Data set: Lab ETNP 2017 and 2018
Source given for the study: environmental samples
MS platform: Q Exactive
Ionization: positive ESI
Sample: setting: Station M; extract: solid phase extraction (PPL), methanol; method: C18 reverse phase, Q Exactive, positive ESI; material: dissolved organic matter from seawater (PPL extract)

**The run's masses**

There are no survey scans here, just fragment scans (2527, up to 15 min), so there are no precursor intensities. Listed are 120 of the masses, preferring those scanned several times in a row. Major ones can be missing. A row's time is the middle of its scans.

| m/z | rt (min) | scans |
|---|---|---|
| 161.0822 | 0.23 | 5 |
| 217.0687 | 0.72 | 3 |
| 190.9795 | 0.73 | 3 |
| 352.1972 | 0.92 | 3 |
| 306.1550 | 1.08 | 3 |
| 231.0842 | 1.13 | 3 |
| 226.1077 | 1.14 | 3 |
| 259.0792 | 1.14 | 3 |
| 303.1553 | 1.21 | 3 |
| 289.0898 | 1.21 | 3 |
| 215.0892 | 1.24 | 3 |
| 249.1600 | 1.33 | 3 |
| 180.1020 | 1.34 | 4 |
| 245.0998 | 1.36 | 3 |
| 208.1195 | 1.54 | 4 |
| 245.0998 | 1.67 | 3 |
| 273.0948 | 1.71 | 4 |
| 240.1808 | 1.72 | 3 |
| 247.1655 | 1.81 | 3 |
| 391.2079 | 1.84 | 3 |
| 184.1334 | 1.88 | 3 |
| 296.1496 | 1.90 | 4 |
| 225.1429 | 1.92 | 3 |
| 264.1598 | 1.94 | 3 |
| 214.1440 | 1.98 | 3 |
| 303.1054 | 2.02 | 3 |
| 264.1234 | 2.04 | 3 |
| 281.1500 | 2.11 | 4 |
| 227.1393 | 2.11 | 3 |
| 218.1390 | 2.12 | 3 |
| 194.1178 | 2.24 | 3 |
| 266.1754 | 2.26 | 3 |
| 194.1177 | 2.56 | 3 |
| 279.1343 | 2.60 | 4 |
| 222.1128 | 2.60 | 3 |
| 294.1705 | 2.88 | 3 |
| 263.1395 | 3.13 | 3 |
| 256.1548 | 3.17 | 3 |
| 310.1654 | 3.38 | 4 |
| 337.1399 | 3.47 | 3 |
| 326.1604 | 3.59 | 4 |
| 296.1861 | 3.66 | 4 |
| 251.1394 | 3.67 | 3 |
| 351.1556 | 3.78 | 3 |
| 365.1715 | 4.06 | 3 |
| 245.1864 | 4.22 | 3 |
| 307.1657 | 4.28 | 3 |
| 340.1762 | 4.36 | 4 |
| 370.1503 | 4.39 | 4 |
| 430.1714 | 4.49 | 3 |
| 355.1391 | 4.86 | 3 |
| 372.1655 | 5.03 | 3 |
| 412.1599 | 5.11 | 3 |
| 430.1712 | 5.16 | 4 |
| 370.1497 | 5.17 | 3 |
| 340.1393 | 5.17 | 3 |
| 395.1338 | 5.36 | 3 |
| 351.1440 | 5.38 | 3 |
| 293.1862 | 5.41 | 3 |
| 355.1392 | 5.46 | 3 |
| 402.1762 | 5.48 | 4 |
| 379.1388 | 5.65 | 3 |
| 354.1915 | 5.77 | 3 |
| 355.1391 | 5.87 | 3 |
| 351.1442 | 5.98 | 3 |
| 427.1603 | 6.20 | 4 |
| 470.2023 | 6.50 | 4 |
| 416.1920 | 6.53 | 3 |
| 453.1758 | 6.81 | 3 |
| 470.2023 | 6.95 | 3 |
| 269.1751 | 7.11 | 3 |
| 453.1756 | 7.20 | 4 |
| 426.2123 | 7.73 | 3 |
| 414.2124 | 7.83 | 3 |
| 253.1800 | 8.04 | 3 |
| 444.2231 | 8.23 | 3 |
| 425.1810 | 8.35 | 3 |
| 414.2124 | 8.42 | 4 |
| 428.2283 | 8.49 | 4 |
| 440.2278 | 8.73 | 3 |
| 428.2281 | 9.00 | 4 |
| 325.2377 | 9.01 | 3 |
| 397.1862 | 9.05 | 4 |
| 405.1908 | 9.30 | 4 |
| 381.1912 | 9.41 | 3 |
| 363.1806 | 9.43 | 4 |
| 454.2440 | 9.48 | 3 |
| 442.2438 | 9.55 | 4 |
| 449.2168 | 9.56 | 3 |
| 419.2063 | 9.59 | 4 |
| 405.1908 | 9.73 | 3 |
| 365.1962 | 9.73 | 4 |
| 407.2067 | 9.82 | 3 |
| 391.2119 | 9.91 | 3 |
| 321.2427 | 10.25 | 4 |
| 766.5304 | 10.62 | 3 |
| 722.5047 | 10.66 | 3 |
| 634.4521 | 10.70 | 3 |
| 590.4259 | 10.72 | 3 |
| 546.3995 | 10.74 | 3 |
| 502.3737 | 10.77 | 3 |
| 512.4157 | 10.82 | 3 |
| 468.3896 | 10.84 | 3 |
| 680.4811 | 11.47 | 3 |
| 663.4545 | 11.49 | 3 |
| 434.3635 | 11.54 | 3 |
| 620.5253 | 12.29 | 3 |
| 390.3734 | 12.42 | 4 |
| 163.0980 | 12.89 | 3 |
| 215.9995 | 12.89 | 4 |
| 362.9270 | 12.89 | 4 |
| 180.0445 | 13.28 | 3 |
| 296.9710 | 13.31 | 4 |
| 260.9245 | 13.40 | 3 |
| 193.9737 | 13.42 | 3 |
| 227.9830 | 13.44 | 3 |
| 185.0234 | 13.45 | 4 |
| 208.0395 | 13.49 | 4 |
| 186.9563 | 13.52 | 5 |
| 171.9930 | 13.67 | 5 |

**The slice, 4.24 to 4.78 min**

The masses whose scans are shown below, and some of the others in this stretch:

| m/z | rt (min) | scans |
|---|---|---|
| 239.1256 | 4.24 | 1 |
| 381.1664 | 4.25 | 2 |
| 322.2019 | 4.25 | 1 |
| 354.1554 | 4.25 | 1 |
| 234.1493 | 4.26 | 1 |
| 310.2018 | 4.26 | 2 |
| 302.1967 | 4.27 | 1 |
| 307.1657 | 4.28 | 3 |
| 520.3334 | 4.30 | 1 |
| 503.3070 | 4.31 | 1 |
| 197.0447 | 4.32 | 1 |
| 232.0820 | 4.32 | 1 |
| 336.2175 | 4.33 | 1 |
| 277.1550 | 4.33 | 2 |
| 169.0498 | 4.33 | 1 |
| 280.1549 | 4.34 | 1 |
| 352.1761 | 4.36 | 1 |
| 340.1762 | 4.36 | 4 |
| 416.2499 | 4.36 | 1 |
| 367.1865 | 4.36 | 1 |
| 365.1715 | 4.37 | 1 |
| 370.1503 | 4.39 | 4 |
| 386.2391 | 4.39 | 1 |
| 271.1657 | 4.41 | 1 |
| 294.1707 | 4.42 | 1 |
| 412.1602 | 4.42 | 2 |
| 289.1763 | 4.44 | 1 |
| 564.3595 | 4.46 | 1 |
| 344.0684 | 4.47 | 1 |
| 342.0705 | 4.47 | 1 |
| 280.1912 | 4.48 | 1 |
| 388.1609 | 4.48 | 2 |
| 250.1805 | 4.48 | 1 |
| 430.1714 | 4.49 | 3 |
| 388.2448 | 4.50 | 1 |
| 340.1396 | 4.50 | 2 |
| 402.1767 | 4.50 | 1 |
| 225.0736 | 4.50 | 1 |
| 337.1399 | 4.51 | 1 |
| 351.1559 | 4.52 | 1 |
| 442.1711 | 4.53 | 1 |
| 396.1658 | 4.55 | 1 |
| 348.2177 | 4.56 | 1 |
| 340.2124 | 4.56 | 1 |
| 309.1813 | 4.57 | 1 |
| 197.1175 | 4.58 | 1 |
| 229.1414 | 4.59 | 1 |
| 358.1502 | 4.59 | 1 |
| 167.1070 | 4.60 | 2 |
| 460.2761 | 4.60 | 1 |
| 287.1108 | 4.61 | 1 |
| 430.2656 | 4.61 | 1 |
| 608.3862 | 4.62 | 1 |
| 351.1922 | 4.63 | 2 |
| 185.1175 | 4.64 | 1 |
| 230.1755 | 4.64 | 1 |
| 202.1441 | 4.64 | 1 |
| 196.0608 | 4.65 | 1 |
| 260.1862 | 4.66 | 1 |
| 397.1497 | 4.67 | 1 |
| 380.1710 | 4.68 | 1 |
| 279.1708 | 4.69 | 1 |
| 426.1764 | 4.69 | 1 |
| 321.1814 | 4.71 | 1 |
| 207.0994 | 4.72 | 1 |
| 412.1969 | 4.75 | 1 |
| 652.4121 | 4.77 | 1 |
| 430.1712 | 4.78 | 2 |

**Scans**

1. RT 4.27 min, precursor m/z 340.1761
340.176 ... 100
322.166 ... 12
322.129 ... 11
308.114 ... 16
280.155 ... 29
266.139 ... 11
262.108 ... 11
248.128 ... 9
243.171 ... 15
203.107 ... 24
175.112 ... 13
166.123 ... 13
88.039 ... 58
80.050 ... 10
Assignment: Ion C17H26NO6+, likely [M+H]+ of C17H25NO6; structure open.
Fragment ions:
340.176 C17H26NO6+ (precursor)
280.155 C15H22NO4+ loss of C2H4O2
266.139 C14H20NO4+ loss of C3H6O2
262.108 C14H16NO4+
248.128 C14H18NO3+ loss of C3H8O3
203.107 C13H15O2+
175.112 C12H15O+
166.123 C10H16NO+
88.039 C3H6NO2+
80.050 C5H6N+

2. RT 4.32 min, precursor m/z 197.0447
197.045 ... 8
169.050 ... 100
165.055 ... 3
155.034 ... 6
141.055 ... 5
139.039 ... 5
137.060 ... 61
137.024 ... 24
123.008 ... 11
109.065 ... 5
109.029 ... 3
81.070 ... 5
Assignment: The ion is C9H9O5+.
Fragment ions:
197.045 C9H9O5+ (precursor)
169.050 C8H9O4+ loss of CO
155.034 C7H7O4+ loss of C2H2O
141.055 C7H9O3+ loss of C2O2
139.039 C7H7O3+ loss of C2H2O2
137.024 C7H5O3+ loss of C2H4O2
109.065 C7H9O+ loss of C2O4
81.070 C6H9+

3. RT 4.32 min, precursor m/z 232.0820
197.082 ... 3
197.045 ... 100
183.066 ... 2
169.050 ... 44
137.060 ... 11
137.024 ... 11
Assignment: Ion C9H14NO6+, likely [M+NH4]+ of C9H10O6; structure open.
Fragment ions:
197.045 C9H9O5+ loss of H2O + NH3
169.050 C8H9O4+ loss of CH5NO2
137.060 C8H9O2+ loss of CH5NO4
137.024 C7H5O3+

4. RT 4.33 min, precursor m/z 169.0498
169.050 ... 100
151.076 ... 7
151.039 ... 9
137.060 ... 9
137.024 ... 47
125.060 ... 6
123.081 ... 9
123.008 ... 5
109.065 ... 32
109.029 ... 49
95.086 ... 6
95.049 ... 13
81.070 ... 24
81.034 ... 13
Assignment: The ion is C8H9O4+.
Fragment ions:
169.050 C8H9O4+ (precursor)
151.039 C8H7O3+ loss of H2O
137.024 C7H5O3+ loss of CH4O
125.060 C7H9O2+ loss of CO2
109.029 C6H5O2+ loss of C2H4O2
95.049 C6H7O+ loss of C2H2O3
81.070 C6H9+ loss of C2O4
81.034 C5H5O+ loss of C3H4O3

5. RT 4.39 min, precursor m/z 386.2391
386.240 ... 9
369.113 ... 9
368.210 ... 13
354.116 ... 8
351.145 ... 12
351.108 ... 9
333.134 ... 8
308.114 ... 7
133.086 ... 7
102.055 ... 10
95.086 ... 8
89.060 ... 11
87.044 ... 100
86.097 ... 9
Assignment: By mass alone: 133.086 C6H13O3+, 102.055 C4H8NO2+, 95.086 C7H11+, 89.060 C4H9O2+, 87.044 C4H7O2+, 86.097 C5H12N+. Candidate ion formulas, none certain: C16H36NO9+, score 0.09. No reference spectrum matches.

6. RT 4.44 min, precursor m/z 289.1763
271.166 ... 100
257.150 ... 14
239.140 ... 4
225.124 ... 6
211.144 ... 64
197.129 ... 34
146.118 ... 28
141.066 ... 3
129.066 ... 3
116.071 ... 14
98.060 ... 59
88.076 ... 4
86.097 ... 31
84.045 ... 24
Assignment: Ion C13H25N2O5+, likely [M+H]+ of C13H24N2O5; structure open. Class: Carboxylic acids and derivatives.
Candidates for C13H24N2O5 [M+H]+, with the chance of each:
COC(=O)CCC(N)C(=O)NC(CC(C)C)C(=O)OC (in silico) 13%
something else 87%
Fragment ions:
271.166 C13H23N2O4+ loss of H2O
257.150 C12H21N2O4+ loss of CH4O
225.124 C11H17N2O3+
211.144 C11H19N2O2+ loss of C2H6O3
197.129 C10H17N2O2+ loss of C3H8O3
146.118 C7H16NO2+
116.071 C5H10NO2+
98.060 C5H8NO+
86.097 C5H12N+
84.045 C4H6NO+

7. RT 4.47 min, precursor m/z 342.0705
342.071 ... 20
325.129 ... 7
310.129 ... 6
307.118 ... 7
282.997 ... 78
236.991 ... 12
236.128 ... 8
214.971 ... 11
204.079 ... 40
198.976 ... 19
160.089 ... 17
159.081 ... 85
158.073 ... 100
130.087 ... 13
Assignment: Tentative composition C15H21BrNO3+.
Fragment ions:
342.071 C15H21BrNO3+ (precursor)
282.997 C12H12BrO3+ loss of C3H9N
236.991 C11H10BrO+
236.128 C13H18NO3+
214.971 C8H8BrO2+
204.079 C12H12O3+•
198.976 C8H8BrO+
160.089 C11H12O+•
159.081 C11H11O+
158.073 C11H10O+•
130.087 C6H12NO2+

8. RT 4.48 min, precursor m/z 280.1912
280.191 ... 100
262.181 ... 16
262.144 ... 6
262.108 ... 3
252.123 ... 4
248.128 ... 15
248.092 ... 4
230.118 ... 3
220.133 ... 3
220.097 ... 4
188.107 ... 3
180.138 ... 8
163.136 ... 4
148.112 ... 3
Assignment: The ion is C16H26NO3+.

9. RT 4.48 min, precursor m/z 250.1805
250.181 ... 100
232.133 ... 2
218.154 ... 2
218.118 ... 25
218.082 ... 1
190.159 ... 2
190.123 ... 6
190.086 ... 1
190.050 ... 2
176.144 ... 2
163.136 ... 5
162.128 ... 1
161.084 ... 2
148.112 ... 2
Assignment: Tentative composition C15H24NO2+.

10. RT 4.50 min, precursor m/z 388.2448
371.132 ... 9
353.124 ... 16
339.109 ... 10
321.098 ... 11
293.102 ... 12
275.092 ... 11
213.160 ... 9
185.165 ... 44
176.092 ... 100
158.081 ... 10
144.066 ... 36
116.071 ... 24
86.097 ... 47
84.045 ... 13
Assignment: Ion C18H34N3O6+, likely [M+H]+ of C18H33N3O6; structure open.
Fragment ions:
213.160 C11H21N2O2+
185.165 C10H21N2O+
176.092 C7H14NO4+
158.081 C7H12NO3+
144.066 C6H10NO3+
116.071 C5H10NO2+
86.097 C5H12N+
84.045 C4H6NO+

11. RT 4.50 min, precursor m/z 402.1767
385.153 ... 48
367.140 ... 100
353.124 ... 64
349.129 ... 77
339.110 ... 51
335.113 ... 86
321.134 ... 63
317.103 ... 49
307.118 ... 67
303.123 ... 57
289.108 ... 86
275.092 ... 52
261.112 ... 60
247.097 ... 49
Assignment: Ion C18H28NO9+, likely [M+NH4]+ of C18H24O9; structure open.
Fragment ions:
353.124 C17H21O8+
349.129 C18H21O7+ loss of 2 H2O + NH3
335.113 C17H19O7+
321.134 C17H21O6+
317.103 C17H17O6+
307.118 C16H19O6+
303.123 C17H19O5+
289.108 C16H17O5+
275.092 C15H15O5+
261.112 C15H17O4+

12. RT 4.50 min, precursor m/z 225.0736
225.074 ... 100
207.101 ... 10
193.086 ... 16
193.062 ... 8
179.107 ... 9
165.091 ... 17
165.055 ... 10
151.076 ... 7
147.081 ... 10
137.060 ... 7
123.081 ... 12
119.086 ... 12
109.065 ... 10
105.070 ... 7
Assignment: Tentative composition C9H14NaO5+. This spectrum alone may not be enough to confirm it.
Fragment ions:
225.074 C9H14NaO5+ (precursor)
165.055 C9H9O3+
151.076 C9H11O2+
137.060 C8H9O2+
123.081 C8H11O+
109.065 C7H9O+
105.070 C8H9+

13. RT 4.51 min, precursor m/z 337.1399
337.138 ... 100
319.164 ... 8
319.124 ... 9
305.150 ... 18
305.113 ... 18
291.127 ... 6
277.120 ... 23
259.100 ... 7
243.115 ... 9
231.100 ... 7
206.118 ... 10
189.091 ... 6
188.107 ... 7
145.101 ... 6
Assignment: Tentative composition C16H21N2O6+. This spectrum alone may not be enough to confirm it.
Fragment ions:
337.138 C16H21N2O6+ (precursor)
305.113 C15H17N2O5+ loss of CH4O
206.118 C12H16NO2+
189.091 C12H13O2+
188.107 C12H14NO+
145.101 C11H13+

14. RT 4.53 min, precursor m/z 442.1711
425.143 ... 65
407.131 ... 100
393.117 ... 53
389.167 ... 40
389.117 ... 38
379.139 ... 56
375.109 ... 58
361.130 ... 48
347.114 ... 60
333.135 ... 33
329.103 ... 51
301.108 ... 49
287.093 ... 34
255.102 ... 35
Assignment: The ion is C20H28NO10+.

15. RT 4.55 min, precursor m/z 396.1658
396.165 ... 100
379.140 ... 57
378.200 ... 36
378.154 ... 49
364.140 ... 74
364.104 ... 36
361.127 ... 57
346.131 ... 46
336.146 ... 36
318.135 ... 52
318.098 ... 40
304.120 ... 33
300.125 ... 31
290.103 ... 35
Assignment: The ion is C19H26NO8+.

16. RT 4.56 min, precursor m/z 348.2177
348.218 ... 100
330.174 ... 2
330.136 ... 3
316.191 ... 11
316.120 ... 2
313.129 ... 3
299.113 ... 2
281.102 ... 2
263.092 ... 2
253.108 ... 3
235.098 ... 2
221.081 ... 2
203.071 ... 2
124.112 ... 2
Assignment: Tentative composition C20H30NO4+.
Fragment ions:
348.218 C20H30NO4+ (precursor)
316.191 C19H26NO3+ loss of CH4O
235.098 C13H15O4+
221.081 C12H13O4+
203.071 C12H11O3+
124.112 C8H14N+

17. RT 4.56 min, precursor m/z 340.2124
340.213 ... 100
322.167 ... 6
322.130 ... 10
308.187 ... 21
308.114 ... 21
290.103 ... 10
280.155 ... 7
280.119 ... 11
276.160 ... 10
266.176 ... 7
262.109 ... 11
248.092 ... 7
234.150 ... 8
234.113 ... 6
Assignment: Tentative composition C18H30NO5+.

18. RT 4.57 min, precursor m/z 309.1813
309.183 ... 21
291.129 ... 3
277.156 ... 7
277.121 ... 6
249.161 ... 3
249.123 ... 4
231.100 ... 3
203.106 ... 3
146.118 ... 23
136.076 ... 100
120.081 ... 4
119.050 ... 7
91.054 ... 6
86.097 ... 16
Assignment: Level 3: related to the [M+H]+ ion of H-Tyr-Leu-OH, CC(C)CC(NC(=O)C(N)Cc1ccc(O)cc1)C(=O)O, with +CH2 (+14.0157 Da). Likely C16H24N2O4, observed as [M+H]+. The scaffold is a hypothesis.
Fragment ions:
309.183 C16H25N2O4+ (precursor)
249.161 C14H21N2O2+ loss of C2H4O2
146.118 C7H16NO2+
136.076 C8H10NO+
120.081 C8H10N+
119.050 C8H7O+
91.054 C7H7+
86.097 C5H12N+

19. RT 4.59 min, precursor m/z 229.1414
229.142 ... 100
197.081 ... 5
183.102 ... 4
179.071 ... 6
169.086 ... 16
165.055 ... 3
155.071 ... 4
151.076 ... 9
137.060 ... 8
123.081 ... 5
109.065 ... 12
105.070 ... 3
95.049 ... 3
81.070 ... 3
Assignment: The ion is C10H22NaO4+. Another ion of the same compound would help confirm this.

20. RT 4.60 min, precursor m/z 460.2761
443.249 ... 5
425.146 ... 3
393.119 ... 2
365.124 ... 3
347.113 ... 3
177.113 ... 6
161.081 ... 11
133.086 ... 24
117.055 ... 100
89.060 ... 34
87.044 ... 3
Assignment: Likely COC(=O)COCCOCCOCCOCCOCCOCCOCCOCCO (C19H38O11, [M+NH4]+). Class: Carboxylic acids and derivatives.
Candidates for C19H38O11 [M+NH4]+, with the chance of each:
COC(=O)COCCOCCOCCOCCOCCOCCOCCOCCO 73%
O=C(O)CCOCCOCCOCCOCCOCCOCCOCCOCCO 5%
something else 22%
Fragment ions:
443.249 C19H39O11+ loss of NH3
177.113 C8H17O4+ from *CCOCCOCCOCCO
161.081 C7H13O4+
133.086 C6H13O3+ from *CCOCCOCCO
117.055 C5H9O3+
89.060 C4H9O2+ from *CCOCCO

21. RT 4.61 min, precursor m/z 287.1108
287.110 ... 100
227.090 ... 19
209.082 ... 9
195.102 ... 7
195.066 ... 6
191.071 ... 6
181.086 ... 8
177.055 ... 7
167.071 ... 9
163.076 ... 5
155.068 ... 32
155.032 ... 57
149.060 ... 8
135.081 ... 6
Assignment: Ion C11H20NaO7+, likely [M+Na]+ of C11H20O7; structure open.
Fragment ions:
287.110 C11H20NaO7+ (precursor)
227.090 C9H16NaO5+ loss of C2H4O2
209.082 C11H13O4+
195.102 C11H15O3+
195.066 C10H11O4+
191.071 C11H11O3+
181.086 C10H13O3+
177.055 C10H9O3+
167.071 C9H11O3+
163.076 C10H11O2+
155.068 C6H12NaO3+
155.032 C5H8NaO4+
149.060 C9H9O2+
135.081 C9H11O+

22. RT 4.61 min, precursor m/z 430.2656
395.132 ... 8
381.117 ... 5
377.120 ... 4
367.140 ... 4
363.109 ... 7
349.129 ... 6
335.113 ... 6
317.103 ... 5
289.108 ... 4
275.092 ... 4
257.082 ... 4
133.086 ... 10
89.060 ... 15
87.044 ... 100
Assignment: Ion C18H40NO10+, likely [M+NH4]+ of C18H36O10; structure open. A better scan would help confirm this.
Candidates for C18H36O10 [M+NH4]+, with the chance of each:
CC(=O)OCCOCCOCCOCCOCCOCCOCCOCCO (in silico) 13%
OCCOCCOCCOC=COCCOCCOCCOCCOCCO 3%
something else 84%
Fragment ions:
133.086 C6H13O3+
89.060 C4H9O2+
87.044 C4H7O2+

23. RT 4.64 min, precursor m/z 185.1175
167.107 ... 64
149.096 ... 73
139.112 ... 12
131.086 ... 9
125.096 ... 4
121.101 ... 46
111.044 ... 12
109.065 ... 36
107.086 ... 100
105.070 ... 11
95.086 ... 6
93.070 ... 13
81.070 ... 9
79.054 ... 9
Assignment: Ion C10H17O3+, likely [M+H]+ of C10H16O3; structure open.
Candidates for C10H16O3 [M+H]+, with the chance of each:
3-isopropenyl-6-oxoheptanoic acid, C=C(C)C(CCC(C)=O)CC(=O)O 16%
CC(=O)CCCCC1CCC(=O)O1 (in silico) 8%
something else 76%
Fragment ions:
167.107 C10H15O2+ loss of H2O
149.096 C10H13O+ loss of 2 H2O
139.112 C9H15O+ loss of CH2O2
131.086 C10H11+ loss of 3 H2O
125.096 C8H13O+ loss of C2H4O2
121.101 C9H13+ loss of CH2O2 + H2O
111.044 C6H7O2+ loss of C4H10O
109.065 C7H9O+ loss of C3H8O2
107.086 C8H11+ loss of C2H6O3
105.070 C8H9+
95.086 C7H11+ loss of C3H6O3
93.070 C7H9+ loss of C3H8O3
81.070 C6H9+
79.054 C6H7+

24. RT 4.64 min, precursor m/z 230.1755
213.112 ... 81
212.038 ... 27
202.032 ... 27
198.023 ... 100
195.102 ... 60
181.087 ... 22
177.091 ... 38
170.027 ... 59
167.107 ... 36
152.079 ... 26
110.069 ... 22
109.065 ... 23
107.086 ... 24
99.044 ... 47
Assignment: The ion is C12H24NO3+.

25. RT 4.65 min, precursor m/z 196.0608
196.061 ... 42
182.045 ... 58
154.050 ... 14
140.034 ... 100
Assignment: The ion is C9H10NO4+. Class: Pyridines and derivatives.
Fragment ions:
196.061 C9H10NO4+ (precursor)
182.045 C8H8NO4+ loss of CH2
154.050 C7H8NO3+ loss of C2H2O
140.034 C6H6NO3+ loss of C3H4O

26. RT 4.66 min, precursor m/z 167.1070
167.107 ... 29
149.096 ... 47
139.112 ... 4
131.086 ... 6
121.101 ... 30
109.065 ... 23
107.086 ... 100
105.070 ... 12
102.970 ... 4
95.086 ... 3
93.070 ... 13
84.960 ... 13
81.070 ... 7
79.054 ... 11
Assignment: Comes out with scan 23, and the two masses fit one molecule, C10H16O3, as [M+H]+ there and [M+H-H2O]+ here. The ion is then C10H15O2+.
Fragment ions:
167.107 C10H15O2+ (precursor)
149.096 C10H13O+ loss of H2O
139.112 C9H15O+ loss of CO
131.086 C10H11+ loss of 2 H2O
121.101 C9H13+ loss of CH2O2
109.065 C7H9O+ loss of C3H6O
107.086 C8H11+ loss of C2H4O2
105.070 C8H9+ loss of C2H6O2
93.070 C7H9+ loss of C3H6O2
81.070 C6H9+ loss of C4H6O2
79.054 C6H7+ loss of C4H8O2

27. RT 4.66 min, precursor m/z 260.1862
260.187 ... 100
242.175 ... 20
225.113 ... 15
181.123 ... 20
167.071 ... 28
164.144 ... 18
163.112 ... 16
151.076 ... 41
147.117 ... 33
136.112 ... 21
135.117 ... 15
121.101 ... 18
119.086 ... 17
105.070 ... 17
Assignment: Tentative composition C13H26NO4+. A better scan would help confirm this.
Fragment ions:
260.187 C13H26NO4+ (precursor)
242.175 C13H24NO3+ loss of H2O
181.123 C11H17O2+
164.144 C11H18N+
163.112 C11H15O+
147.117 C11H15+
135.117 C10H15+
121.101 C9H13+
119.086 C9H11+
105.070 C8H9+

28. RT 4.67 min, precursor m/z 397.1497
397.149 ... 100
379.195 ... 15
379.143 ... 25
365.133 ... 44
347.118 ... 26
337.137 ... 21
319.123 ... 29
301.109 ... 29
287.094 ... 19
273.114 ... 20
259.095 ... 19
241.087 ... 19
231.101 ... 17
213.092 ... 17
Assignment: The ion is C19H25O9+. Another ion of the same compound would help confirm this.

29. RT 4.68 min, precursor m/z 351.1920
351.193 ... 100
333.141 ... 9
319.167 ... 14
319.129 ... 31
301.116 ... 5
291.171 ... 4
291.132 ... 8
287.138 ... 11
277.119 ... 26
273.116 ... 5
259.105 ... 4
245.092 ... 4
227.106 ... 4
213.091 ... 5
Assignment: Likely metal adduct ion.

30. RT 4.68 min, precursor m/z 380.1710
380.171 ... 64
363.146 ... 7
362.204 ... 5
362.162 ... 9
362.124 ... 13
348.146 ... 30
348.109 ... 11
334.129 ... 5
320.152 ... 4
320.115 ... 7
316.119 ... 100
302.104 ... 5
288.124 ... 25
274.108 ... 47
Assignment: The ion is C19H26NO7+.
Fragment ions:
380.171 C19H26NO7+ (precursor)
348.146 C18H22NO6+ loss of CH4O
334.129 C17H20NO6+ loss of C2H6O
316.119 C17H18NO5+
288.124 C16H18NO4+ loss of C3H8O3
274.108 C15H16NO4+

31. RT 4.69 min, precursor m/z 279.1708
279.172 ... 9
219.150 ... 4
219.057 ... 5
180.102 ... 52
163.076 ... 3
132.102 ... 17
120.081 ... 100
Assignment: Ion C15H23N2O3+, likely [M+H]+ of C15H22N2O3; structure open. Class: Carboxylic acids and derivatives.
Candidates for C15H22N2O3 [M+H]+, with the chance of each:
COC(=O)C(Cc1ccccc1)NC(=O)C(N)C(C)C 19%
something else 81%
Fragment ions:
279.172 C15H23N2O3+ (precursor)
219.150 C13H19N2O+ loss of C2H4O2
180.102 C10H14NO2+ loss of C5H9NO
132.102 C6H14NO2+
120.081 C8H10N+

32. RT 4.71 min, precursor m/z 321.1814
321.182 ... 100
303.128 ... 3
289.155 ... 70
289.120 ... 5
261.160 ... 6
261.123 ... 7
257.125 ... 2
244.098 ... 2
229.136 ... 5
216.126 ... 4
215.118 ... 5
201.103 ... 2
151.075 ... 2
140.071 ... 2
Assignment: Precursor loses CH4O to 289.155. Candidate ion formulas, none certain: C17H25N2O4+, score 0.22. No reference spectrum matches.

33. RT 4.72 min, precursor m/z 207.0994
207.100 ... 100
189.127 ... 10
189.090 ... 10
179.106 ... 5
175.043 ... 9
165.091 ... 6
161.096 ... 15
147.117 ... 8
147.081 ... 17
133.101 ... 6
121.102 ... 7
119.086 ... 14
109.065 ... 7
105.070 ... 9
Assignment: Appears at about the same time as scan 23, and the two masses fit one molecule, C10H16O3, as [M+H]+ there and [M+Na]+ here. The ion is then C10H16NaO3+.
Fragment ions:
207.100 C10H16NaO3+ (precursor)
165.091 C10H13O2+
147.081 C10H11O+
133.101 C10H13+
121.102 C9H13+ loss of CH3NaO3
119.086 C9H11+
109.065 C7H9O+ loss of C3H7NaO2
105.070 C8H9+

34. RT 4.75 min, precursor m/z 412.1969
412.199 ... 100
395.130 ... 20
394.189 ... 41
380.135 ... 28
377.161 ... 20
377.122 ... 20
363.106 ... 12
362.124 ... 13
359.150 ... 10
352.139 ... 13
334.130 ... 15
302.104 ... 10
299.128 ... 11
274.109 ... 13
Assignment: Tentative composition C20H30NO8+.

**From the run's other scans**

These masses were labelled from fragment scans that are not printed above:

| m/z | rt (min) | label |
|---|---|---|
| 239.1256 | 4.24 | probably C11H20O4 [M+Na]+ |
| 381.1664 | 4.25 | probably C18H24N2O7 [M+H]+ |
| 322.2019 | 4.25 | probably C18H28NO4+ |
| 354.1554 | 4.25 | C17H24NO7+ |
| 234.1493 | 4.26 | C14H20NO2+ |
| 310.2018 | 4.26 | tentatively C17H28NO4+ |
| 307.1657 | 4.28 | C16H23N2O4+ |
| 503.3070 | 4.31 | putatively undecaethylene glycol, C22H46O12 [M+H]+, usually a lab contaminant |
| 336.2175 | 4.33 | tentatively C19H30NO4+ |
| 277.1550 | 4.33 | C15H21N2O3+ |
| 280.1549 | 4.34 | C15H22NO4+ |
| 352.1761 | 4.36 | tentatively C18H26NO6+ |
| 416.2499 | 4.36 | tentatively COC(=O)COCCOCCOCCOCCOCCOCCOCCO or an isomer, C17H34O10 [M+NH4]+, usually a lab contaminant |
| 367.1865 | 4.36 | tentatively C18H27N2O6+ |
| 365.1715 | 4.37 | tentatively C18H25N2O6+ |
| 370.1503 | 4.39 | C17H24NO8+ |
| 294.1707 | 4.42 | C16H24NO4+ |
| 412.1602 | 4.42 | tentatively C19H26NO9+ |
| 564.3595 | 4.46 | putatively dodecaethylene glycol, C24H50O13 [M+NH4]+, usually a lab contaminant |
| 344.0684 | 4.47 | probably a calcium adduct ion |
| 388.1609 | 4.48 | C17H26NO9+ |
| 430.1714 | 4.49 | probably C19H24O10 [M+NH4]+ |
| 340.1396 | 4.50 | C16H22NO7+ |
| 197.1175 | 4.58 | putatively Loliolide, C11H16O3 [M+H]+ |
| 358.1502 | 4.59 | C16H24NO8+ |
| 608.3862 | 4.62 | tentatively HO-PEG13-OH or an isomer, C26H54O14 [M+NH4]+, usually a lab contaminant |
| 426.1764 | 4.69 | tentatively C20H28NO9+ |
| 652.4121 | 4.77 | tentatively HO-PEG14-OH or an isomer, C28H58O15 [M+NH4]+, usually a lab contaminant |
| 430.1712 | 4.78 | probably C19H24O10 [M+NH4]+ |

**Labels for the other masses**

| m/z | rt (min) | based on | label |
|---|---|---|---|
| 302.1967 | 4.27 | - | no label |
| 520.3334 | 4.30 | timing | probably [M+NH4]+ of the molecule that gives 503.3070 (putatively undecaethylene glycol), usually a lab contaminant |
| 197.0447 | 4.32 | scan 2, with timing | probably [M+H-H2O]+ of the molecule that gives 232.0820 (C9H10O6) |
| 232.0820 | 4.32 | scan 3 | probably C9H10O6 [M+NH4]+ |
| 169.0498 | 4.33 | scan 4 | C8H9O4+ |
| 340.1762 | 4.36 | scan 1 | probably C17H25NO6 [M+H]+ |
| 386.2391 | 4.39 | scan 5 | no label |
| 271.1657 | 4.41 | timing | probably [M+H-H2O]+ of the molecule that gives 289.1763 (C13H24N2O5) |
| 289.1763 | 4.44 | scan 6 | probably C13H24N2O5 [M+H]+ |
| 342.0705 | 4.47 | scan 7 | tentatively C15H21BrNO3+ |
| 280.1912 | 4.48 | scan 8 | probably C16H26NO3+ |
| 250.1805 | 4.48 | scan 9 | tentatively C15H24NO2+ |
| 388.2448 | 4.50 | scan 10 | probably C18H33N3O6 [M+H]+ |
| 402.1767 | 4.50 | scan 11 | probably C18H24O9 [M+NH4]+ |
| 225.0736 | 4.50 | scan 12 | tentatively C9H14NaO5+ |
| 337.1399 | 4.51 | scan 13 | tentatively C16H21N2O6+ |
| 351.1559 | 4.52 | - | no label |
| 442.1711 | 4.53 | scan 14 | probably C20H28NO10+ |
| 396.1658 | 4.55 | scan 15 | probably C19H26NO8+ |
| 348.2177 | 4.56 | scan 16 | tentatively C20H30NO4+ |
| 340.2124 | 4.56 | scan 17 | tentatively C18H30NO5+ |
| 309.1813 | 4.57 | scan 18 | probably C16H24N2O4 [M+H]+ |
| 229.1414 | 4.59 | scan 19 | probably C10H22NaO4+ |
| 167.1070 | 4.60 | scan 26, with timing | probably [M+H-H2O]+ of the molecule that gives 185.1175 (C10H16O3) |
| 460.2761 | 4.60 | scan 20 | likely COC(=O)COCCOCCOCCOCCOCCOCCOCCOCCO, C19H38O11 [M+NH4]+, usually a lab contaminant |
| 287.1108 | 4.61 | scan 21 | probably C11H20O7 [M+Na]+ |
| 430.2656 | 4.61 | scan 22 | probably C18H36O10 [M+NH4]+ |
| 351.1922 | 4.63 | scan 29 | probably a metal adduct ion |
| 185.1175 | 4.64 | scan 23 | probably C10H16O3 [M+H]+ |
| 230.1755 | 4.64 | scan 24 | probably C12H24NO3+ |
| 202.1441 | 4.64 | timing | probably [M+NH4]+ of the molecule that gives 185.1175 (C10H16O3) |
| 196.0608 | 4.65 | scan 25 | C9H10NO4+ |
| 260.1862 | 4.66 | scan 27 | tentatively C13H26NO4+ |
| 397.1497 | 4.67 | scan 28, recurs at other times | probably C19H25O9+ (perhaps background, or a peak's tail) |
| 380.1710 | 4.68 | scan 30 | C19H26NO7+ |
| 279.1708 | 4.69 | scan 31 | probably C15H22N2O3 [M+H]+ |
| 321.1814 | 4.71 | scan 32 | no label |
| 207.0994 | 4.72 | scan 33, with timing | probably [M+Na]+ of the molecule that gives 185.1175 (C10H16O3) |
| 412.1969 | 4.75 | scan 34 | tentatively C20H30NO8+ |

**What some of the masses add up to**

- At 4.31 min, 2 masses probably come from one molecule, putatively undecaethylene glycol (C22H46O12), usually a lab contaminant: 503.3070 [M+H]+ and 520.3334 [M+NH4]+.
- At 4.32 min, 2 masses probably come from one molecule, C9H10O6: 232.0820 [M+NH4]+ and 197.0447 [M+H-H2O]+.
- At 4.44 min, 2 masses probably come from one molecule, C13H24N2O5: 289.1763 [M+H]+ and 271.1657 [M+H-H2O]+.
- At 4.64 min, 4 masses probably come from one molecule, C10H16O3: 185.1175 [M+H]+, 207.0994 [M+Na]+, 202.1441 [M+NH4]+ and 167.1070 [M+H-H2O]+.